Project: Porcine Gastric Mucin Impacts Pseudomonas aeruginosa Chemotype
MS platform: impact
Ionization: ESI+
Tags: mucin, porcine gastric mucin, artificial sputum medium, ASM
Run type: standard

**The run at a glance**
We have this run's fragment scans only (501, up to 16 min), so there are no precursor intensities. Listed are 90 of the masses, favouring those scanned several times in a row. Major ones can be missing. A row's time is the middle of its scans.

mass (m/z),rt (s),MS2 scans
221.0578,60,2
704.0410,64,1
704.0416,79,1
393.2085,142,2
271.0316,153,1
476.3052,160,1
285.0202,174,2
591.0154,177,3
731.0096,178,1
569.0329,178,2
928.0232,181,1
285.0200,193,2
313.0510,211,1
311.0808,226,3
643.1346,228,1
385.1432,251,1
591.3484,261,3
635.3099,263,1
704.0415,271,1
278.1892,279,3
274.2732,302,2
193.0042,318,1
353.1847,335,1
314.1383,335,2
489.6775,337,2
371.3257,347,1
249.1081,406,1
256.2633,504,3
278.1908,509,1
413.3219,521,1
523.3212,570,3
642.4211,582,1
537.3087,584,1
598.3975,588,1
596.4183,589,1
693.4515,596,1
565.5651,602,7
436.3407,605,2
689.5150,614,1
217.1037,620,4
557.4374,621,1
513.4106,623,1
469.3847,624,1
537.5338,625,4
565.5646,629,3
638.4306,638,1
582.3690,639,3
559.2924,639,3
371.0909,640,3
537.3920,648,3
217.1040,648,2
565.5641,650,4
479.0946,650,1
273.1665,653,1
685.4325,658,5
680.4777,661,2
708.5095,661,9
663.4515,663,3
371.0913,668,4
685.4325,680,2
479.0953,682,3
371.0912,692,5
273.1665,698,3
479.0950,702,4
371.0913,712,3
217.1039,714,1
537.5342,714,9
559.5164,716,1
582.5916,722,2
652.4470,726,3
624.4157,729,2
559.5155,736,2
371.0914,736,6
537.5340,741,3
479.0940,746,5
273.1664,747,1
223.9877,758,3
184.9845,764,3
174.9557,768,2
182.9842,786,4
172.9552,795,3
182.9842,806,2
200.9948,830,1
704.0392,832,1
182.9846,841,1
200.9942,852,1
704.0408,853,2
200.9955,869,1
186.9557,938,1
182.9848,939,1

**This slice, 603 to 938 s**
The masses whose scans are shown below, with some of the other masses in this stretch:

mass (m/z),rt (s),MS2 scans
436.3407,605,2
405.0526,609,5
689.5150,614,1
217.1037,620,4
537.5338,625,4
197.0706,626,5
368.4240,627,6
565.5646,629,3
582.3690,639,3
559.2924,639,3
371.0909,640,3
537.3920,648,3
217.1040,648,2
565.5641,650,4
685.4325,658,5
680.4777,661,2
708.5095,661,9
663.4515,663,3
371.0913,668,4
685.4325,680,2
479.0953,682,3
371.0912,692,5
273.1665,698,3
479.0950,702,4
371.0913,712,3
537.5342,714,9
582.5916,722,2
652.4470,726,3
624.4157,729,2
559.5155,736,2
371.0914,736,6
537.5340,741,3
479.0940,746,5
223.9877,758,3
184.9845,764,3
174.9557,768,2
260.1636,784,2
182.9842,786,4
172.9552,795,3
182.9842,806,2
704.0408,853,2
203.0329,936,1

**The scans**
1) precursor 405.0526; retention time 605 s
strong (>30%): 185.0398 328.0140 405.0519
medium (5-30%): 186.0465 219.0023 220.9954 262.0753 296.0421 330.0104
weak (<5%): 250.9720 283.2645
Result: Likely formula C24H18ClS2 ([M]+, ion C24H18ClS2+). (p = 0.88).
Possible structures for C24H18ClS2 [M]+ (probability): Clc1ccc(Sc2ccc([S+](c3ccccc3)c3ccccc3)cc2)cc1 (in silico) 0.18 | (4-chlorophenyl)-phenyl-(4-phenylsulfanylphenyl)sulfanium, Clc1ccc([S+](c2ccccc2)c2ccc(Sc3ccccc3)cc2)cc1 0.08 | other 0.74
Fragment ions: 405.0519: precursor | 328.0140: C18H13ClS2+• | 219.0023: C12H8ClS+ | 185.0398: C12H9S+

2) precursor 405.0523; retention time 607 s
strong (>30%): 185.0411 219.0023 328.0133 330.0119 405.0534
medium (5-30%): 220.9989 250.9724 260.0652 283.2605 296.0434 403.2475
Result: Likely formula C24H18ClS2 ([M]+, ion C24H18ClS2+). (p = 0.87).
Possible structures for C24H18ClS2 [M]+ (probability): Clc1ccc(Sc2ccc([S+](c3ccccc3)c3ccccc3)cc2)cc1 (in silico) 0.18 | (4-chlorophenyl)-phenyl-(4-phenylsulfanylphenyl)sulfanium, Clc1ccc([S+](c2ccccc2)c2ccc(Sc3ccccc3)cc2)cc1 0.08 | other 0.74
Fragment ions: 405.0534: precursor | 328.0133: C18H13ClS2+• | 250.9724: C12H8ClS2+ | 219.0023: C12H8ClS+ | 185.0411: C12H9S+

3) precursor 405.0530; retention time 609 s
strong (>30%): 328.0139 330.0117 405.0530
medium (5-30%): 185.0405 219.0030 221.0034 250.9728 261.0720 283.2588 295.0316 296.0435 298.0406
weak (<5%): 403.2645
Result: Likely formula C24H18ClS2 ([M]+, ion C24H18ClS2+). (p = 0.87).
Possible structures for C24H18ClS2 [M]+ (probability): Clc1ccc(Sc2ccc([S+](c3ccccc3)c3ccccc3)cc2)cc1 (in silico) 0.18 | (4-chlorophenyl)-phenyl-(4-phenylsulfanylphenyl)sulfanium, Clc1ccc([S+](c2ccccc2)c2ccc(Sc3ccccc3)cc2)cc1 0.08 | other 0.74
Fragment ions: 405.0530: precursor | 328.0139: C18H13ClS2+• | 295.0316: C18H12ClS+ | 261.0720: C18H13S+ | 250.9728: C12H8ClS2+ | 219.0030: C12H8ClS+ | 185.0405: C12H9S+

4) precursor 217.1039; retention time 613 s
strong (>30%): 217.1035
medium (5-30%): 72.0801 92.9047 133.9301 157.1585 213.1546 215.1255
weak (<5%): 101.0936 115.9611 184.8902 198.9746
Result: Fragments with one fitting formula: 72.0801 C4H10N+. No formula scored well. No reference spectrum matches.

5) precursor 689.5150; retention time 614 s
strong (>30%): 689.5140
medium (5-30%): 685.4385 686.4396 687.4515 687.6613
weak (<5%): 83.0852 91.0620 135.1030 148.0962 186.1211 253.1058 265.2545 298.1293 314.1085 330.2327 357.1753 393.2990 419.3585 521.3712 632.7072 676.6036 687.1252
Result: Reads as siloxane background ion. This scan alone may not settle the call. (p = 0.93)

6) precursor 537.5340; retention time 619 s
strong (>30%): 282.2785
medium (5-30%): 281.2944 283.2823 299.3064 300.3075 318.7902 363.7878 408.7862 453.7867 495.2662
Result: [M+H]+ of C34H68N2O2; a weak lead is N-[2-(hexadecanoylamino)ethyl]hexadecanamide, CCCCCCCCCCCCCCCC(=O)NCCNC(=O)CCCCCCCCCCCCCCC or something close to it. (p = 0.50).
Possible structures for C34H68N2O2 [M+H]+ (probability): N-[2-(hexadecanoylamino)ethyl]hexadecanamide, CCCCCCCCCCCCCCCC(=O)NCCNC(=O)CCCCCCCCCCCCCCC 0.37 | other 0.63
Fragment ions: 282.2785: C18H36NO+ | 281.2944: C18H37N2+

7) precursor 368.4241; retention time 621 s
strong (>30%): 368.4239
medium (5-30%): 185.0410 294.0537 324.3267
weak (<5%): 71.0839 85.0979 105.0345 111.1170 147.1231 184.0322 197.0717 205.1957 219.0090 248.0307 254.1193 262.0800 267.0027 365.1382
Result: Ion formula probably C25H54N+. This scan alone may not settle the call.

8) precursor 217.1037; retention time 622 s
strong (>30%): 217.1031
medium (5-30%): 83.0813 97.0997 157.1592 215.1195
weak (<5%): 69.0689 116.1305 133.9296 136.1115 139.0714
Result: Fragments with one fitting formula: 97.0997 C7H13+. No formula scored well. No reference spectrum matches.

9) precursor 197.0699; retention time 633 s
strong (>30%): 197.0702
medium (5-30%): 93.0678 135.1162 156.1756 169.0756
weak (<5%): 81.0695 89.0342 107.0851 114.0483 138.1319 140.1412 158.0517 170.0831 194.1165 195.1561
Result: The ion is C12H9N2O+. This scan alone may not settle the call.

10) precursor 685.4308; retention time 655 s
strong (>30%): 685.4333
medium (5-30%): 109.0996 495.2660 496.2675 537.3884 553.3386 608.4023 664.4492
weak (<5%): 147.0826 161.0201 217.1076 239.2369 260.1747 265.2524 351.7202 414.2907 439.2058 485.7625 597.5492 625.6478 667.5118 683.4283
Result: Ion formula probably C42H63NaO4P+. This scan alone may not settle the call.

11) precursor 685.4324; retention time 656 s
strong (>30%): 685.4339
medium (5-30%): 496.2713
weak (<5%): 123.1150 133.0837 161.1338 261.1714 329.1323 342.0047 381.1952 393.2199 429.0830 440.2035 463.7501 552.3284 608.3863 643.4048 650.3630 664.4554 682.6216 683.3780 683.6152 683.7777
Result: Ion formula probably C42H63NaO4P+. This scan alone may not settle the call.

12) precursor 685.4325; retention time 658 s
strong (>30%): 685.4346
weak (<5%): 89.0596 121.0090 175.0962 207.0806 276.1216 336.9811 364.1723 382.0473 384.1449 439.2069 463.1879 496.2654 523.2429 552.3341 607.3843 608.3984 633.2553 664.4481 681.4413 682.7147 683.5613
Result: Ion formula probably C42H63NaO4P+. This scan alone may not settle the call.

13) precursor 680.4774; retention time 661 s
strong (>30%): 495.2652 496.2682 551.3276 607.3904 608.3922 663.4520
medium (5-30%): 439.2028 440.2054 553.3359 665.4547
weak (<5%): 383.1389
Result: Tentatively Tris(2,4-di-tert-butylphenyl)phosphate, CC(C)(C)c1ccc(OP(=O)(Oc2ccc(C(C)(C)C)cc2C(C)(C)C)Oc2ccc(C(C)(C)C)cc2C(C)(C)C)c(C(C)(C)C)c1 (C42H63O4P, [M+NH4]+). (p = 0.70).
Possible structures for C42H63O4P [M+NH4]+ (probability): Tris(2,4-di-tert-butylphenyl)phosphate, CC(C)(C)c1ccc(OP(=O)(Oc2ccc(C(C)(C)C)cc2C(C)(C)C)Oc2ccc(C(C)(C)C)cc2C(C)(C)C)c(C(C)(C)C)c1 0.70 | tris(3,5-ditert-butylphenyl) phosphate, CC(C)(C)c1cc(OP(=O)(Oc2cc(C(C)(C)C)cc(C(C)(C)C)c2)Oc2cc(C(C)(C)C)cc(C(C)(C)C)c2)cc(C(C)(C)C)c1 0.04 | other 0.26
Fragment ions: 663.4520: C42H64O4P+ (NH3 lost) | 608.3922: C38H57O4P+• | 607.3904: C38H56O4P+ (C4H11N lost) | 551.3276: C34H48O4P+ | 495.2652: C30H40O4P+ | 439.2028: C26H32O4P+ | 383.1389: C22H24O4P+

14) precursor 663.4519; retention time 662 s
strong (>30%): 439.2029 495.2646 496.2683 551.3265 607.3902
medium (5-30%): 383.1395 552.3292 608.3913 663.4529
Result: Comes out with scan 13, and the two masses fit one molecule, C42H63O4P, as [M+NH4]+ there and [M+H]+ here. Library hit: Tris(2,4-di-tert-butylphenyl)phosphate; C42H63O4P; [M+H]+; CC(C)(C)c1ccc(OP(=O)(Oc2ccc(C(C)(C)C)cc2C(C)(C)C)Oc2ccc(C(C)(C)C)cc2C(C)(C)C)c(C(C)(C)C)c1.
Fragment ions: 663.4529: precursor | 607.3902: C38H56O4P+ (C4H8 lost) | 551.3265: C34H48O4P+ | 495.2646: C30H40O4P+ | 439.2029: C26H32O4P+ | 383.1395: C22H24O4P+

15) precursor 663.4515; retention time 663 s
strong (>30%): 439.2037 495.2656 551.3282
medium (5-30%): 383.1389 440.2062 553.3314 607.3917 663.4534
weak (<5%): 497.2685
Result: Comes out with scan 13, and together they fit one molecule, C42H63O4P, as [M+NH4]+ there and [M+H]+ here. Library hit: Tris(2,4-di-tert-butylphenyl)phosphate; C42H63O4P; [M+H]+; CC(C)(C)c1ccc(OP(=O)(Oc2ccc(C(C)(C)C)cc2C(C)(C)C)Oc2ccc(C(C)(C)C)cc2C(C)(C)C)c(C(C)(C)C)c1. Stereochemistry is not determined.
Fragment ions: 663.4534: precursor | 607.3917: C38H56O4P+ (C4H8 lost) | 551.3282: C34H48O4P+ | 495.2656: C30H40O4P+ | 439.2037: C26H32O4P+ | 383.1389: C22H24O4P+

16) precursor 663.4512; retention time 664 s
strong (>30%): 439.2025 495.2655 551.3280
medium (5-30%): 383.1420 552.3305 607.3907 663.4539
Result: Comes out with scan 13, and together they fit one molecule, C42H63O4P, as [M+NH4]+ there and [M+H]+ here. [M+H]+, C42H63O4P, CC(C)(C)c1ccc(OP(=O)(Oc2ccc(C(C)(C)C)cc2C(C)(C)C)Oc2ccc(C(C)(C)C)cc2C(C)(C)C)c(C(C)(C)C)c1, Tris(2,4-di-tert-butylphenyl)phosphate [level 2] Regioisomers cannot be ruled out by MS2.
Fragment ions: 663.4539: precursor | 607.3907: C38H56O4P+ (C4H8 lost) | 551.3280: C34H48O4P+ | 495.2655: C30H40O4P+ | 439.2025: C26H32O4P+

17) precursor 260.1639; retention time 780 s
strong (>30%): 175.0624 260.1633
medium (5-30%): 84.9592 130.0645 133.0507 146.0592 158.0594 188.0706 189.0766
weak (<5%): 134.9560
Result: Tentative: 2-heptyl-3-hydroxy-4(1H)-Quinolone (C16H21NO2, [M+H]+), CCCCCCCc1[nH]c2ccccc2c(=O)c1O, or a close isomer.
Fragment ions: 260.1633: precursor | 188.0706: C11H10NO2+ (C5H12 lost) | 175.0624: C10H9NO2+• | 158.0594: C10H8NO+ | 146.0592: C9H8NO+ | 130.0645: C9H8N+

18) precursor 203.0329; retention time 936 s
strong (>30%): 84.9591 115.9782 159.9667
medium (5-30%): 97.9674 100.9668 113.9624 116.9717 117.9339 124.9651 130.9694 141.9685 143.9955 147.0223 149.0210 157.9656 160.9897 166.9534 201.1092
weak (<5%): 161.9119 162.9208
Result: Reads as inorganic or metal-containing ion. (p = 0.80)

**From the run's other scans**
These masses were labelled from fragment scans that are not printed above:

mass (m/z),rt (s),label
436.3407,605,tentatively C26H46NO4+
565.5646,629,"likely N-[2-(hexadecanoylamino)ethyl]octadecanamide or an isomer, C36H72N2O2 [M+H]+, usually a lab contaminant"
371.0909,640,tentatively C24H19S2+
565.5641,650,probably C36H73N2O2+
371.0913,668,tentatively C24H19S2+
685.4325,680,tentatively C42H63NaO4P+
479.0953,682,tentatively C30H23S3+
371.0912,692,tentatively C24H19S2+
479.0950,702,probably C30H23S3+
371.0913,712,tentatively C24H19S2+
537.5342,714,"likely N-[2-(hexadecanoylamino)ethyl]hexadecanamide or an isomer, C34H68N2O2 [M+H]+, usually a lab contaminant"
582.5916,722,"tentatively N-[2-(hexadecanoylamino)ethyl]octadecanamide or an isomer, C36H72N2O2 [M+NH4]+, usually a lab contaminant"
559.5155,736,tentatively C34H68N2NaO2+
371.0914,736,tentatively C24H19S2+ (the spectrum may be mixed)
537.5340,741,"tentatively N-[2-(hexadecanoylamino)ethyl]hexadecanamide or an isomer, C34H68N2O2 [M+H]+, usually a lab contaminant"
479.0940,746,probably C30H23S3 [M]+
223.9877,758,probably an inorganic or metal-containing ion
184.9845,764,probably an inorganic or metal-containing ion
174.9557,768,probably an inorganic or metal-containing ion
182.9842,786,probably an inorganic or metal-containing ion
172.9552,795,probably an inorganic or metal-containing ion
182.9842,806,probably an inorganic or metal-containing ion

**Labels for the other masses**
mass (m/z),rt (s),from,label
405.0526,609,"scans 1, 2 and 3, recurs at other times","probably C24H18ClS2 [M]+ (perhaps background, or a peak's tail)"
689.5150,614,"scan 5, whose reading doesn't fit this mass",unknown
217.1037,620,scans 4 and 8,unknown
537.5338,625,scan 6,"tentatively N-[2-(hexadecanoylamino)ethyl]hexadecanamide or an isomer, C34H68N2O2 [M+H]+, usually a lab contaminant"
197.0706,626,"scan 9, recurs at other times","probably C12H9N2O+ (perhaps background, or a peak's tail)"
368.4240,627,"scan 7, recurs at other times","tentatively C25H54N+ (perhaps background, or a peak's tail)"
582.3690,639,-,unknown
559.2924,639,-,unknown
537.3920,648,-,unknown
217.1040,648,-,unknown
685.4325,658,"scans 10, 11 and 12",tentatively C42H63NaO4P+
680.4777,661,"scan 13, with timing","probably [M+NH4]+ of the molecule that gives 663.4515 (putatively Tris(2,4-di-tert-butylphenyl)phosphate), usually a lab contaminant"
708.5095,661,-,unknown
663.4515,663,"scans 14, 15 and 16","putatively Tris(2,4-di-tert-butylphenyl)phosphate, C42H63O4P [M+H]+, usually a lab contaminant"
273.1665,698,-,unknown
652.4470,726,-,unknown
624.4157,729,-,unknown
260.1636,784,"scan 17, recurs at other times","tentatively 2-heptyl-3-hydroxy-4(1H)-Quinolone or an isomer, C16H21NO2 [M+H]+ (perhaps background, or a peak's tail)"
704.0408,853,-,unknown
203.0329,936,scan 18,probably an inorganic or metal-containing ion

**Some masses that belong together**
- At 663 s, 2 masses probably come from one molecule, putatively Tris(2,4-di-tert-butylphenyl)phosphate (C42H63O4P), usually a lab contaminant: 663.4515 [M+H]+ and 680.4777 [M+NH4]+.